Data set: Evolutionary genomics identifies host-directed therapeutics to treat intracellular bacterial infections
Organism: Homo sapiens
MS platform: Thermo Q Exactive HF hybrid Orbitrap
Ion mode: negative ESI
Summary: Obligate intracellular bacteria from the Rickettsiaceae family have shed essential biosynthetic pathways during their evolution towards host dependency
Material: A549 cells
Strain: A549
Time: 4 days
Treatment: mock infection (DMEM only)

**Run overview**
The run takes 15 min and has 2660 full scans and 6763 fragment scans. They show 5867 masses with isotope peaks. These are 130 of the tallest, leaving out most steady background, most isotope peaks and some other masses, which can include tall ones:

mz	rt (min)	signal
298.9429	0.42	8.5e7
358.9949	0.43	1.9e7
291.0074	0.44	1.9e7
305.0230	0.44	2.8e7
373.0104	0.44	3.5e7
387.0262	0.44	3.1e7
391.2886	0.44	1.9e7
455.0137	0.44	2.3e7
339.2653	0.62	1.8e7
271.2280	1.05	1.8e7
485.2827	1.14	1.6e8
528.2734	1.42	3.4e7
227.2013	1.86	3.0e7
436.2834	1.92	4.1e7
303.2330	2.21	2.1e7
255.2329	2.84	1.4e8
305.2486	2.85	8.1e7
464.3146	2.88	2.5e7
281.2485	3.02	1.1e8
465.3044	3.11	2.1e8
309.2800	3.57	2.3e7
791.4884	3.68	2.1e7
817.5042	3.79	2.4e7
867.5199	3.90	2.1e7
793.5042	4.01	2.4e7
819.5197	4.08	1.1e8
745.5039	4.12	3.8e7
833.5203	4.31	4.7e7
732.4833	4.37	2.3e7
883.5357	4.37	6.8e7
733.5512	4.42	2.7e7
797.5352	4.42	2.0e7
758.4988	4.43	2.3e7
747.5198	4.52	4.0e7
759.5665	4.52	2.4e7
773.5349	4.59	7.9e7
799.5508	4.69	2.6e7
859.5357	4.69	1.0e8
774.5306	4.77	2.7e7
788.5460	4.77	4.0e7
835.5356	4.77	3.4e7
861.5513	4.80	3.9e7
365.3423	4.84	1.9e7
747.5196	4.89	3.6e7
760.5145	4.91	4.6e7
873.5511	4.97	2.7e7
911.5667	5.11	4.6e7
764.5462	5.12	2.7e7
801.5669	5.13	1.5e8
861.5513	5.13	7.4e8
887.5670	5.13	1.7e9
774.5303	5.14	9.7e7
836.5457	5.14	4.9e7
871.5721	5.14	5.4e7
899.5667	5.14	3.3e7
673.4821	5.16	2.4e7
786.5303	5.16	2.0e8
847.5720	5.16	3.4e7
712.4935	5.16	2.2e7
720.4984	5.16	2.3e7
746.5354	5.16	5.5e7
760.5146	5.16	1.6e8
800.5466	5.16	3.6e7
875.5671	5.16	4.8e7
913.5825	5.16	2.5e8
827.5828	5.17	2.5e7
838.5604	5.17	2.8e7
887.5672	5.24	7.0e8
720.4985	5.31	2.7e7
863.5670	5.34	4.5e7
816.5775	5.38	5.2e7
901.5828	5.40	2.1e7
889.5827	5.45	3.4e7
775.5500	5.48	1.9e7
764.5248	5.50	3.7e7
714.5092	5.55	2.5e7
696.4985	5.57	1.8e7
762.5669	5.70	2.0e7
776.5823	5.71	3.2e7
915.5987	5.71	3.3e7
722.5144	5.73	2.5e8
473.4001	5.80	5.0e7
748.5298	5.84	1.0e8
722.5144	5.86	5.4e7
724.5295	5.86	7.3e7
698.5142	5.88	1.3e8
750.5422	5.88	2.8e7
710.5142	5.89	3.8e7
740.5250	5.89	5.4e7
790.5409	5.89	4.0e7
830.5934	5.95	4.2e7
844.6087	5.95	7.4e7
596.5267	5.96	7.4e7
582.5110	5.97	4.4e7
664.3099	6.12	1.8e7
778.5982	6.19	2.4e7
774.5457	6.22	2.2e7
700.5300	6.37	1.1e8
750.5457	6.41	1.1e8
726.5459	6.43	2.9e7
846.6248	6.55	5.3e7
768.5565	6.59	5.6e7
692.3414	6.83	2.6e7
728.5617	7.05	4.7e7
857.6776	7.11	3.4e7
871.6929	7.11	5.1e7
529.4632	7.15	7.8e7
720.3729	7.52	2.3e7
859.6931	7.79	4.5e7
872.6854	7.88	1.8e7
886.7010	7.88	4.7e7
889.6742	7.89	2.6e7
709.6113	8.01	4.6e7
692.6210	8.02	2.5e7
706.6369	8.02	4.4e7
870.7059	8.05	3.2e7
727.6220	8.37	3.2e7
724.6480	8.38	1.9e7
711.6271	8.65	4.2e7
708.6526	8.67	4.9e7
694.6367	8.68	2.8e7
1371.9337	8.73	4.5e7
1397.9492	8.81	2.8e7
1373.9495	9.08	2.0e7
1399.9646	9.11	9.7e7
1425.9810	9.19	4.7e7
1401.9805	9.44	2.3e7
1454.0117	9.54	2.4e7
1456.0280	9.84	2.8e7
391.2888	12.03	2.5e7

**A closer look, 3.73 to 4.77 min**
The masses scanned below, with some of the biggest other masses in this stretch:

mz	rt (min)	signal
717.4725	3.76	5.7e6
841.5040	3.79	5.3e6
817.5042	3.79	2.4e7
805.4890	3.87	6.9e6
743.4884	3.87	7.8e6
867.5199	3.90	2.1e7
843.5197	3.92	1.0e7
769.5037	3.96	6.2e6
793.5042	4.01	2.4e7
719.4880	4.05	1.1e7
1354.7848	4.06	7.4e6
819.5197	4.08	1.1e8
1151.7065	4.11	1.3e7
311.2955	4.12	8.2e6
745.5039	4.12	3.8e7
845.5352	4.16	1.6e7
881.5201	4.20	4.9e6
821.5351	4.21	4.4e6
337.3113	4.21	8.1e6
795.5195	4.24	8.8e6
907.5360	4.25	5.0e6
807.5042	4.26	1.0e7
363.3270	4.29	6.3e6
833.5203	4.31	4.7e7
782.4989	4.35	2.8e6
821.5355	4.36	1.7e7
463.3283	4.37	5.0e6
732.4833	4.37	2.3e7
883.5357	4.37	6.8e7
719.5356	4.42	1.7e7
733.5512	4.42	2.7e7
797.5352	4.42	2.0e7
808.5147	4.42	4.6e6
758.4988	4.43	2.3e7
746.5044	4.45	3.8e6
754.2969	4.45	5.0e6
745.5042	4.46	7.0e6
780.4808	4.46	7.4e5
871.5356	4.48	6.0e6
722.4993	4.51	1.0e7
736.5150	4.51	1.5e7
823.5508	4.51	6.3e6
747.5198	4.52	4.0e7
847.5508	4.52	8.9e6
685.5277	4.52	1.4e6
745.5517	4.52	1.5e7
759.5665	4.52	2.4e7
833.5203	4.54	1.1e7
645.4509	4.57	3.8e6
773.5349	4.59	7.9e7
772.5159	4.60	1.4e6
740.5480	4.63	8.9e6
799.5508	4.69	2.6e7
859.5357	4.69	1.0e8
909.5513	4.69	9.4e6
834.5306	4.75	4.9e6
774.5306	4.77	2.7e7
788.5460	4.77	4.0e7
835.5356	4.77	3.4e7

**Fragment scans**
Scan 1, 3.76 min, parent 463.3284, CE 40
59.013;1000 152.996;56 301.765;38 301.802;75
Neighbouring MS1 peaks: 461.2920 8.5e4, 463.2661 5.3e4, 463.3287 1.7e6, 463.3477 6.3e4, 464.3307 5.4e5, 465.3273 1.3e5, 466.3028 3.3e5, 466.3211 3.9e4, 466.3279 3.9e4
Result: Tentative composition C24H47O8-. This scan alone may not settle the call.

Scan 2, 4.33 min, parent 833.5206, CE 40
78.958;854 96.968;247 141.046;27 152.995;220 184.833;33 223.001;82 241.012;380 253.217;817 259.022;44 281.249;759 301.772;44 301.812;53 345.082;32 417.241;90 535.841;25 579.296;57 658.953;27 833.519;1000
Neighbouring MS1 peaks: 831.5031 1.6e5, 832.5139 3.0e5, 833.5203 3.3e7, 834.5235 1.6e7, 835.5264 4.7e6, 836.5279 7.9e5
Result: Lipid: PI 16:1_18:1 (C43H79O13P, [M-H]-).
Peaks: 152.995 = C3H6O5P- | 223.001 = C6H8O7P- | 241.012 = C6H10O8P- | 253.217 = C16H29O2- | 259.022 = C6H12O9P- | 281.249 = C18H33O2- | 417.241 = C21H38O6P- | 833.519 = precursor

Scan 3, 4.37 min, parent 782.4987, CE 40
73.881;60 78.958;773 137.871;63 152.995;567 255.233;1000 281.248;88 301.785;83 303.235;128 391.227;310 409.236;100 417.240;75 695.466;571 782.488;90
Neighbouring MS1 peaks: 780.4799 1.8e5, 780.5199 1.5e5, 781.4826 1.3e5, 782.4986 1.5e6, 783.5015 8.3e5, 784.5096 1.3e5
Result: Ion C42H73NO10P-, likely [M-H]- of C42H74NO10P; structure open.
Peaks: 255.233 = C16H31O2- | 281.248 = C18H33O2- | 391.227 = C26H31O3- | 409.236 = C19H38O7P- | 417.240 = C21H38O6P- | 695.466 = C39H68O8P- (loss of C3H5NO2) | 782.488 = precursor

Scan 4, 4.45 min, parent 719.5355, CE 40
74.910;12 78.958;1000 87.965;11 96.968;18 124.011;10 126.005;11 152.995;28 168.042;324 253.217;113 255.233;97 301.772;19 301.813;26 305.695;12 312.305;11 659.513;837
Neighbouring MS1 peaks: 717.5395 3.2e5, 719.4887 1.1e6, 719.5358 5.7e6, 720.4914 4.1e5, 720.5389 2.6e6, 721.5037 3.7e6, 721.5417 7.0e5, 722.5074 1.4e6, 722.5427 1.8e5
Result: SM 32:1;O2, C37H75N2O6P, [M+HCOO]-; sphingomyelin by its class-specific fragments.
Peaks: 168.042 = C4H11NO4P- | 253.217 = C16H29O2- | 255.233 = C16H31O2- | 659.513 = C36H72N2O6P- (loss of C2H4O2)

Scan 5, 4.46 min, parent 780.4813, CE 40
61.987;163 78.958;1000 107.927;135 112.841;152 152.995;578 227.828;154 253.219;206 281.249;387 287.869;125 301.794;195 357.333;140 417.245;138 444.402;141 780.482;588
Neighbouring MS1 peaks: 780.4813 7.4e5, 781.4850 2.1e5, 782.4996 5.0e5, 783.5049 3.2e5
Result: Ion formula C40H72NNaO10P-; adduct and structure open. This ion alone may not settle the call.
Peaks: 78.958 = O3P- | 281.249 = C18H33O2- | 417.245 = C31H31N-• | 780.482 = precursor

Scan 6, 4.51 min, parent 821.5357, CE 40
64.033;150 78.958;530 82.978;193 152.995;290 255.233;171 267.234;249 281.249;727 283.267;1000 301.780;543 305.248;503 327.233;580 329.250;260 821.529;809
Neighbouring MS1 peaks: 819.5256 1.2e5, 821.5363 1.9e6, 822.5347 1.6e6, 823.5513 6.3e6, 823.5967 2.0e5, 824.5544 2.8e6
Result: The fragments point to phosphatidylglycerol (or its isomer BMP): PG 20:3_20:3, C46H79O10P, [M-H]-.
Peaks: 64.033 = C5H4-• | 78.958 = O3P- | 152.995 = C3H6O5P- | 255.233 = C16H31O2- | 267.234 = C17H31O2- | 281.249 = C18H33O2- | 305.248 = C20H33O2- | 327.233 = C22H31O2- | 821.529 = precursor

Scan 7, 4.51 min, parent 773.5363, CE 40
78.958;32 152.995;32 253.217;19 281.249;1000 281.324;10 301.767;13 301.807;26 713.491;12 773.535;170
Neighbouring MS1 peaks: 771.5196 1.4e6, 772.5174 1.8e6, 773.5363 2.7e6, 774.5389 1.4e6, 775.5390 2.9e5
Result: The fragments point to phosphatidylglycerol (or its isomer BMP): PG 18:1_18:1, C42H79O10P, [M-H]-.
Peaks: 281.249 = C18H33O2- | 773.535 = precursor

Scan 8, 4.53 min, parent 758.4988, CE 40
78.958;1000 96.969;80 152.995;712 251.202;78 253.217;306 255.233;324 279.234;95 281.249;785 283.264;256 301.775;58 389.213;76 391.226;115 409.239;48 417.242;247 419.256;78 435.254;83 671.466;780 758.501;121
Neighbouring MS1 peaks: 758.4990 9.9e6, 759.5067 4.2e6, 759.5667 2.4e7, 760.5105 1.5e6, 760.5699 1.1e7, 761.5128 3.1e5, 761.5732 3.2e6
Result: Level 3: PS 16:1_18:1 | C40H74NO10P | [M-H]-.
Peaks: 96.969 = H2O4P- | 152.995 = C3H6O5P- | 251.202 = C16H27O2- | 253.217 = C16H29O2- | 255.233 = C16H31O2- | 281.249 = C18H33O2- | 283.264 = C18H35O2- | 389.213 = C26H29O3- | 391.226 = C19H36O6P- | 417.242 = C21H38O6P- | 419.256 = C21H40O6P- | 671.466 = C37H68O8P- (loss of C3H5NO2) | 758.501 = precursor

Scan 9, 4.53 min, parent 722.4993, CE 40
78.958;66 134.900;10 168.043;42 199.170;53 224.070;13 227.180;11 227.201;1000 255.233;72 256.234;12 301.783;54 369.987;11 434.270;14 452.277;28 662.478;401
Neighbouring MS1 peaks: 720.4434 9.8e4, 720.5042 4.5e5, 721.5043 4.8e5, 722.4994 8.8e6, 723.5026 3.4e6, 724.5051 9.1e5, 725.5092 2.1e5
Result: phosphatidylcholine; PC 14:0_14:0; C36H72NO8P; [M+HCOO]-.
Peaks: 168.043 = C4H11NO4P- | 199.170 = C12H23O2- | 227.201 = C14H27O2- | 255.233 = C16H31O2- | 662.478 = C35H69NO8P- (loss of C2H4O2)

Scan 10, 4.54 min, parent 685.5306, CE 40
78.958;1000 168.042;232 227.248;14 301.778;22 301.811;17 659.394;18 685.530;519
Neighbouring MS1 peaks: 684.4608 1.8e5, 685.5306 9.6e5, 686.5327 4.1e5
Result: Tentative composition C38H74N2O6P-.

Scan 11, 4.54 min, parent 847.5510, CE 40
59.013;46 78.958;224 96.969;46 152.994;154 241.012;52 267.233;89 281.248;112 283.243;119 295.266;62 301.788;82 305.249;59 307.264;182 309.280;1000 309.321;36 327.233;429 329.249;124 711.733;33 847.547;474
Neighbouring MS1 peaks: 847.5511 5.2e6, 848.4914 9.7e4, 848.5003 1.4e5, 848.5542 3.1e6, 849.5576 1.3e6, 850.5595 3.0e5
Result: Level 3: PG 20:1_22:6 | C48H81O10P | [M-H]-.
Peaks: 96.969 = H2O4P- | 241.012 = C6H10O8P- | 267.233 = C17H31O2- | 281.248 = C18H33O2- | 283.243 = C21H31- | 305.249 = C20H33O2- | 307.264 = C20H35O2- | 309.280 = C20H37O2- | 327.233 = C22H31O2- | 329.249 = C22H33O2- | 847.547 = precursor

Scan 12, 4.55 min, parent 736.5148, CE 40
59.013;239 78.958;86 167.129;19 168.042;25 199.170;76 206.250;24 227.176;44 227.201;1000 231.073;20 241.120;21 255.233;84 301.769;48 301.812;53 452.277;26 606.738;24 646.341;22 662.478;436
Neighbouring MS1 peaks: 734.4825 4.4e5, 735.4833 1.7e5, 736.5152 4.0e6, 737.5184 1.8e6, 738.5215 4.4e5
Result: Appears at about the same time as scan 9, and the two masses fit one molecule, C36H72NO8P, as [M+HCOO]- there and [M+CH3COO]- here. PC 14:0_14:0, C36H72NO8P, [M+CH3COO]-; phosphatidylcholine by its class-specific fragments.
Peaks: 199.170 = C12H23O2- | 227.201 = C14H27O2- | 255.233 = C16H31O2- | 662.478 = C35H69NO8P- (loss of C3H6O2)

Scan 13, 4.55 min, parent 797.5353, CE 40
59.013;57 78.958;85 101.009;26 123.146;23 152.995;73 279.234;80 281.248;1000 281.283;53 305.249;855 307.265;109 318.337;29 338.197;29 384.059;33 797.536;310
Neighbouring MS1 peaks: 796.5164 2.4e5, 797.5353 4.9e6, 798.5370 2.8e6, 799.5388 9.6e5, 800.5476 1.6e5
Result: Fragments are those of a phosphatidylglycerol (or its isomer BMP). Mass fits PG 18:1_20:3, C44H79O10P, as [M-H]-. Chain lengths come from the fragments; sn-positions and double-bond positions are open.
Peaks: 152.995 = C3H6O5P- | 279.234 = C18H31O2- | 281.248 = C18H33O2- | 305.249 = C20H33O2- | 307.265 = C20H35O2- | 797.536 = precursor

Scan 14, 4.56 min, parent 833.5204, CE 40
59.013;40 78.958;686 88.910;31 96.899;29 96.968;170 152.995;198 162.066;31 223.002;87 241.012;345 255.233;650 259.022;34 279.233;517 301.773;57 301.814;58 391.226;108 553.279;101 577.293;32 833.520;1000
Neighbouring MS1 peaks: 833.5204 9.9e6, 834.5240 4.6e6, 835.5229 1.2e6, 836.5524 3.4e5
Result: The fragments point to phosphatidylinositol: PI 16:0_18:2, C43H79O13P, [M-H]-.
Peaks: 152.995 = C3H6O5P- | 223.002 = C6H8O7P- | 241.012 = C6H10O8P- | 255.233 = C16H31O2- | 259.022 = C6H12O9P- | 279.233 = C18H31O2- | 391.226 = C19H36O6P- | 553.279 = C25H46O11P- | 833.520 = precursor

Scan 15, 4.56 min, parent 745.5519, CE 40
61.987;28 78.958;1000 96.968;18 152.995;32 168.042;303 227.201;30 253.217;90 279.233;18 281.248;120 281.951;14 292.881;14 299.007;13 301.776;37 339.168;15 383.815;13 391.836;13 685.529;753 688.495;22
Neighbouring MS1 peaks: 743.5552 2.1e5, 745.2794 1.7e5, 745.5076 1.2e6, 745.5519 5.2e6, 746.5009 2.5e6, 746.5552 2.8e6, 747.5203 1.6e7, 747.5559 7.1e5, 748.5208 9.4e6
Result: Fragments are those of a sphingomyelin. Mass fits SM 34:2;O2, C39H77N2O6P, as [M+HCOO]-. Only the total of carbons and double bonds is known.
Peaks: 168.042 = C4H11NO4P- | 253.217 = C16H29O2- | 281.248 = C18H33O2- | 685.529 = C38H74N2O6P- (loss of C2H4O2)

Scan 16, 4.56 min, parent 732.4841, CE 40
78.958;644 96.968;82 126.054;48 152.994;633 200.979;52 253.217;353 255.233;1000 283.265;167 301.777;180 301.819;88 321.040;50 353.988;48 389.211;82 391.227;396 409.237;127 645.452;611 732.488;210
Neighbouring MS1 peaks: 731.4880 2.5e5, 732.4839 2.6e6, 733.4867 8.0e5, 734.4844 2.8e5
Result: PS 16:0_16:1, C38H72NO10P, [M-H]-; phosphatidylserine by its class-specific fragments.
Peaks: 253.217 = C16H29O2- | 255.233 = C16H31O2- | 389.211 = C26H29O3- | 391.227 = C26H31O3- | 732.488 = precursor

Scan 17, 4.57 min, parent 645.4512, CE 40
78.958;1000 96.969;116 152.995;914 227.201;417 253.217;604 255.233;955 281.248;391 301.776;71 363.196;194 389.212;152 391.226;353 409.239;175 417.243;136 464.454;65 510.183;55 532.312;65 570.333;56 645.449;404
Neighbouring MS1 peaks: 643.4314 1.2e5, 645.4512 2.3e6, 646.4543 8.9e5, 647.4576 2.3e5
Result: [M-H]- of PA 32:1, C35H67O8P (rule-based lipid annotation).
Peaks: 96.969 = H2O4P- | 152.995 = C3H6O5P- | 227.201 = C14H27O2- | 253.217 = C16H29O2- | 255.233 = C16H31O2- | 281.248 = C18H33O2- | 391.226 = C19H36O6P- | 645.449 = precursor

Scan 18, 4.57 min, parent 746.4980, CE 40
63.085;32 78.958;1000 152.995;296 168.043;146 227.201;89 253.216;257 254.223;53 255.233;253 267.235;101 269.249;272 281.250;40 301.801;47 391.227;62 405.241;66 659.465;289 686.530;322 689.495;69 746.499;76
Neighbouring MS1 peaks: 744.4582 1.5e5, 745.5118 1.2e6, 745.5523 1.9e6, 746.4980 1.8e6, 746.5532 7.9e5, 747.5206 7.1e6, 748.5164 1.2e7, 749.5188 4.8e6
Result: Level 3: PS 16:1_17:0 | C39H74NO10P | [M-H]-. Double-bond positions are not determined.
Peaks: 152.995 = C3H6O5P- | 168.043 = C4H11NO4P- | 227.201 = C14H27O2- | 253.216 = C16H29O2- | 255.233 = C16H31O2- | 269.249 = C17H33O2- | 391.227 = C26H31O3- | 405.241 = C20H38O6P- | 659.465 = C36H68O8P- (loss of C3H5NO2) | 746.499 = precursor

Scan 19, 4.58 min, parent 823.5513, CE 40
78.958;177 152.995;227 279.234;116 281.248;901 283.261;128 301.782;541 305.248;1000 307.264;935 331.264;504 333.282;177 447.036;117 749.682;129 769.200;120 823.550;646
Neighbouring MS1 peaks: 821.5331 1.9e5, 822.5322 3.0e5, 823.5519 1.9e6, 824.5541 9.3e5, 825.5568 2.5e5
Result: PG 40:5, C46H81O10P, [M-H]-; phosphatidylglycerol (or its isomer BMP) by its class-specific fragments.
Peaks: 152.995 = C3H6O5P- | 281.248 = C18H33O2- | 305.248 = C20H33O2- | 307.264 = C20H35O2- | 331.264 = C22H35O2- | 823.550 = precursor

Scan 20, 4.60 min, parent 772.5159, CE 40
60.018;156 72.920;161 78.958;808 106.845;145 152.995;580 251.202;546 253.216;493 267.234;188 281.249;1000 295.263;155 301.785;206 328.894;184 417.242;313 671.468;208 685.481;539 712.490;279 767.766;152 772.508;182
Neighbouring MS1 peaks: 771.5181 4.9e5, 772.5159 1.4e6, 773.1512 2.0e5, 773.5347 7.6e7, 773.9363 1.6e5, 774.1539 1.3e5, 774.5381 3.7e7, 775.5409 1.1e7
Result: Ion C41H75NO10P-, likely [M-H]- of C41H76NO10P; structure open.
Peaks: 152.995 = C3H6O5P- | 251.202 = C16H27O2- | 281.249 = C18H33O2- | 295.263 = C19H35O2- | 417.242 = C28H33O3- | 671.468 = C40H66NO5P-• | 685.481 = C38H70O8P- (loss of C3H5NO2) | 712.490 = C39H71NO8P- (loss of C2H4O2) | 772.508 = precursor

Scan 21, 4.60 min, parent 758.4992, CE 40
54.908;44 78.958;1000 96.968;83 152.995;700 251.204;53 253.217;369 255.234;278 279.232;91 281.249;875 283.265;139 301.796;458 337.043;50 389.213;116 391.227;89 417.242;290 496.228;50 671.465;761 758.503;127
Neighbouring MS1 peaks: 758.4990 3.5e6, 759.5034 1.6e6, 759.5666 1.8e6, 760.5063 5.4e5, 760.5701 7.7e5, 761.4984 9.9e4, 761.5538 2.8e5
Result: Lipid: PS 16:1_18:1 (C40H74NO10P, [M-H]-).
Peaks: 152.995 = C3H6O5P- | 253.217 = C16H29O2- | 255.234 = C16H31O2- | 281.249 = C18H33O2- | 389.213 = C26H29O3- | 391.227 = C26H31O3- | 417.242 = C21H38O6P- | 671.465 = C37H68O8P- (loss of C3H5NO2) | 758.503 = precursor

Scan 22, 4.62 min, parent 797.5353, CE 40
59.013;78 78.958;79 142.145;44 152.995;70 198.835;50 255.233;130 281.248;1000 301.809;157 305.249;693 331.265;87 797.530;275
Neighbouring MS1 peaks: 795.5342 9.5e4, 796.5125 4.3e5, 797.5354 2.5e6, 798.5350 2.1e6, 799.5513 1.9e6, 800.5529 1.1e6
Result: Fragments are those of a phosphatidylglycerol (or its isomer BMP). Mass fits PG 18:1_20:3, C44H79O10P, as [M-H]-.
Peaks: 152.995 = C3H6O5P- | 255.233 = C16H31O2- | 281.248 = C18H33O2- | 305.249 = C20H33O2- | 331.265 = C22H35O2- | 797.530 = precursor

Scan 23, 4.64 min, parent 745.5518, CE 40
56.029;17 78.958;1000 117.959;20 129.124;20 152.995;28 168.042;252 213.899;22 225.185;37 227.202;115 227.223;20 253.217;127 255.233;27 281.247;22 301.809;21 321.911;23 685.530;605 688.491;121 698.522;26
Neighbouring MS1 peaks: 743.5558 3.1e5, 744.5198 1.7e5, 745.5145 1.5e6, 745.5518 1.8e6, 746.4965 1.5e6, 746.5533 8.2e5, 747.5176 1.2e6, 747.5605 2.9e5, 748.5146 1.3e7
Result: Lipid: SM 34:2;O2 (C39H77N2O6P, [M+HCOO]-).
Peaks: 168.042 = C4H11NO4P- | 253.217 = C16H29O2- | 685.530 = C38H74N2O6P- (loss of C2H4O2) | 688.491 = C37H71NO8P- (loss of C3H7N)

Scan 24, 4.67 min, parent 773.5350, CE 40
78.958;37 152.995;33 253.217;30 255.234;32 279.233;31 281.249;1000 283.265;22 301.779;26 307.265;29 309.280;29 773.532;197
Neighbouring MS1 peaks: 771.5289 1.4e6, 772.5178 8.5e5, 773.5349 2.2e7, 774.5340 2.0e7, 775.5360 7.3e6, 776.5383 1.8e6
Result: Fragments are those of a phosphatidylglycerol (or its isomer BMP). Mass fits PG 18:1_18:1, C42H79O10P, as [M-H]-.
Peaks: 281.249 = C18H33O2- | 773.532 = precursor

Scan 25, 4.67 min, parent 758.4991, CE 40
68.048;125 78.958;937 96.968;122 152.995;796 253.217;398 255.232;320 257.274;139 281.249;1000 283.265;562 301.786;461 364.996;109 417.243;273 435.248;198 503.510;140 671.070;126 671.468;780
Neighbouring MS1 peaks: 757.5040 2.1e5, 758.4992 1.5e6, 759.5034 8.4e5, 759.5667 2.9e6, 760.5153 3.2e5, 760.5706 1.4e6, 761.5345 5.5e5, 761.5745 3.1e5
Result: Fragments are those of a phosphatidylserine. Mass fits PS 16:1_18:1, C40H74NO10P, as [M-H]-.
Peaks: 253.217 = C16H29O2- | 255.232 = C16H31O2- | 281.249 = C18H33O2-

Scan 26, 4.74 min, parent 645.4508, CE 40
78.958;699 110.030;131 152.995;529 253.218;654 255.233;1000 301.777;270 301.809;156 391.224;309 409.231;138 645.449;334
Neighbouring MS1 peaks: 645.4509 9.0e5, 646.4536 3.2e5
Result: [M-H]- of PA 16:0_16:1, C35H67O8P (rule-based lipid annotation).
Peaks: 152.995 = C3H6O5P- | 255.233 = C16H31O2- | 391.224 = C19H36O6P- | 645.449 = precursor

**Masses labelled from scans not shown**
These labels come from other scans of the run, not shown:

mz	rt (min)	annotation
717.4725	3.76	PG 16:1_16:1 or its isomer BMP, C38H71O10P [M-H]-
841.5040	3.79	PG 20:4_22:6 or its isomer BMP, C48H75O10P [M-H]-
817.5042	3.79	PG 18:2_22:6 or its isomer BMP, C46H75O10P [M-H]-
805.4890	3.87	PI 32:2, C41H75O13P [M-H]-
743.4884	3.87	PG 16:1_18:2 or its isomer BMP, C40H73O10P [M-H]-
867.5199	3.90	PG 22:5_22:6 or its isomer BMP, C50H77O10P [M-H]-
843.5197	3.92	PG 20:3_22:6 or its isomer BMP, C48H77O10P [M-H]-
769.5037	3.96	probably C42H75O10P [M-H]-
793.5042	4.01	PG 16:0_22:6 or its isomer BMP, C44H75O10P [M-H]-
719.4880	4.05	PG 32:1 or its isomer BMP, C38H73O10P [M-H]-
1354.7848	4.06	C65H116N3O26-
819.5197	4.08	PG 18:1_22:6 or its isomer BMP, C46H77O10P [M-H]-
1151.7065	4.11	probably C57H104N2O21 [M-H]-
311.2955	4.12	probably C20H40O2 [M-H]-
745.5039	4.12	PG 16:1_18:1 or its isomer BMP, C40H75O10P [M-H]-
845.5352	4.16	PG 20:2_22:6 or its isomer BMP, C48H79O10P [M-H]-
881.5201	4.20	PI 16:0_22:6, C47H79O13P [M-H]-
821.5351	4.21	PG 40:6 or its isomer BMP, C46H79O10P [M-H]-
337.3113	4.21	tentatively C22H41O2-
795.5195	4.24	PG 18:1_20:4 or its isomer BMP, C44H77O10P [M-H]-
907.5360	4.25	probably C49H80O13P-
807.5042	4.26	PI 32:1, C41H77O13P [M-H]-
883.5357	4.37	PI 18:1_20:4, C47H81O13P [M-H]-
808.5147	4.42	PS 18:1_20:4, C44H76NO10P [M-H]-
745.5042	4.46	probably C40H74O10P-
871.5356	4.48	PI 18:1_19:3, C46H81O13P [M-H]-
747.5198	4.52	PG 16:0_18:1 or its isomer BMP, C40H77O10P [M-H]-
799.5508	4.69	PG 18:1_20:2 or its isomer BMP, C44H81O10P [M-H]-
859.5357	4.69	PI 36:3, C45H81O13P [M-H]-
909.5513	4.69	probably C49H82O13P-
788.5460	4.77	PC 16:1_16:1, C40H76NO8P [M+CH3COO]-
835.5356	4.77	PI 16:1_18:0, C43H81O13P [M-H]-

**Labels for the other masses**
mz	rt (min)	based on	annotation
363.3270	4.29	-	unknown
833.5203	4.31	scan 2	PI 16:1_18:1, C43H79O13P [M-H]-
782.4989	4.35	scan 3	probably C42H74NO10P [M-H]-
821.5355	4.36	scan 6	PG 20:3_20:3 or its isomer BMP, C46H79O10P [M-H]-
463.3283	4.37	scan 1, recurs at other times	tentatively C24H47O8- (perhaps background, or a peak's tail)
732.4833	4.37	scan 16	PS 16:0_16:1, C38H72NO10P [M-H]-
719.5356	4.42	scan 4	SM 32:1;O2, C37H75N2O6P [M+HCOO]-
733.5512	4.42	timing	probably [M+CH3COO]- of the molecule that gives 719.5356 (SM 32:1;O2)
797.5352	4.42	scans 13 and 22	PG 18:1_20:3 or its isomer BMP, C44H79O10P [M-H]-
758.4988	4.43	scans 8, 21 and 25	PS 16:1_18:1, C40H74NO10P [M-H]-
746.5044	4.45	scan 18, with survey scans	probably an isotope peak of 745.5042, and not the ion that its scan alone suggests
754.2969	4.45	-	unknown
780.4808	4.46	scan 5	probably C40H72NNaO10P-
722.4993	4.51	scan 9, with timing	probably [M+HCOO]- of the molecule that gives 736.5150 (PC 14:0_14:0)
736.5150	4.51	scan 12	PC 14:0_14:0, C36H72NO8P [M+CH3COO]-
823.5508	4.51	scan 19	PG 40:5 or its isomer BMP, C46H81O10P [M-H]-
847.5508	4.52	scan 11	PG 20:1_22:6 or its isomer BMP, C48H81O10P [M-H]-
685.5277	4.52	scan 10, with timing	C38H74N2O6P-, probably an in-source fragment of the molecule that gives 745.5517 (SM 34:2;O2)
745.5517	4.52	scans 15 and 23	SM 34:2;O2, C39H77N2O6P [M+HCOO]-
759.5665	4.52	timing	probably [M+CH3COO]- of the molecule that gives 745.5517 (SM 34:2;O2)
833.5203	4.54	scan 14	PI 16:0_18:2, C43H79O13P [M-H]-
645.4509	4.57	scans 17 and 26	PA 32:1, C35H67O8P [M-H]-
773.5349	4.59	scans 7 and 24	PG 18:1_18:1 or its isomer BMP, C42H79O10P [M-H]-
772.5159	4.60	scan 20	probably C41H76NO10P [M-H]-
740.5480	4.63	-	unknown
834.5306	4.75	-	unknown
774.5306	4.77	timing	probably [M+HCOO]- of the molecule that gives 788.5460 (PC 16:1_16:1)

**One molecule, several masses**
- At 4.42 min, 2 masses probably come from one molecule, SM 32:1;O2 (C37H75N2O6P): 719.5356 [M+HCOO]- and 733.5512 [M+CH3COO]-.
- At 4.51 min, 2 masses probably come from one molecule, PC 14:0_14:0 (C36H72NO8P): 736.5150 [M+CH3COO]- and 722.4993 [M+HCOO]-.
- At 4.52 min, 3 masses probably come from one molecule, SM 34:2;O2 (C39H77N2O6P): 745.5517 [M+HCOO]-, 759.5665 [M+CH3COO]- and 685.5277 fragment.
- At 4.77 min, 2 masses probably come from one molecule, PC 16:1_16:1 (C40H76NO8P): 788.5460 [M+CH3COO]- and 774.5306 [M+HCOO]-.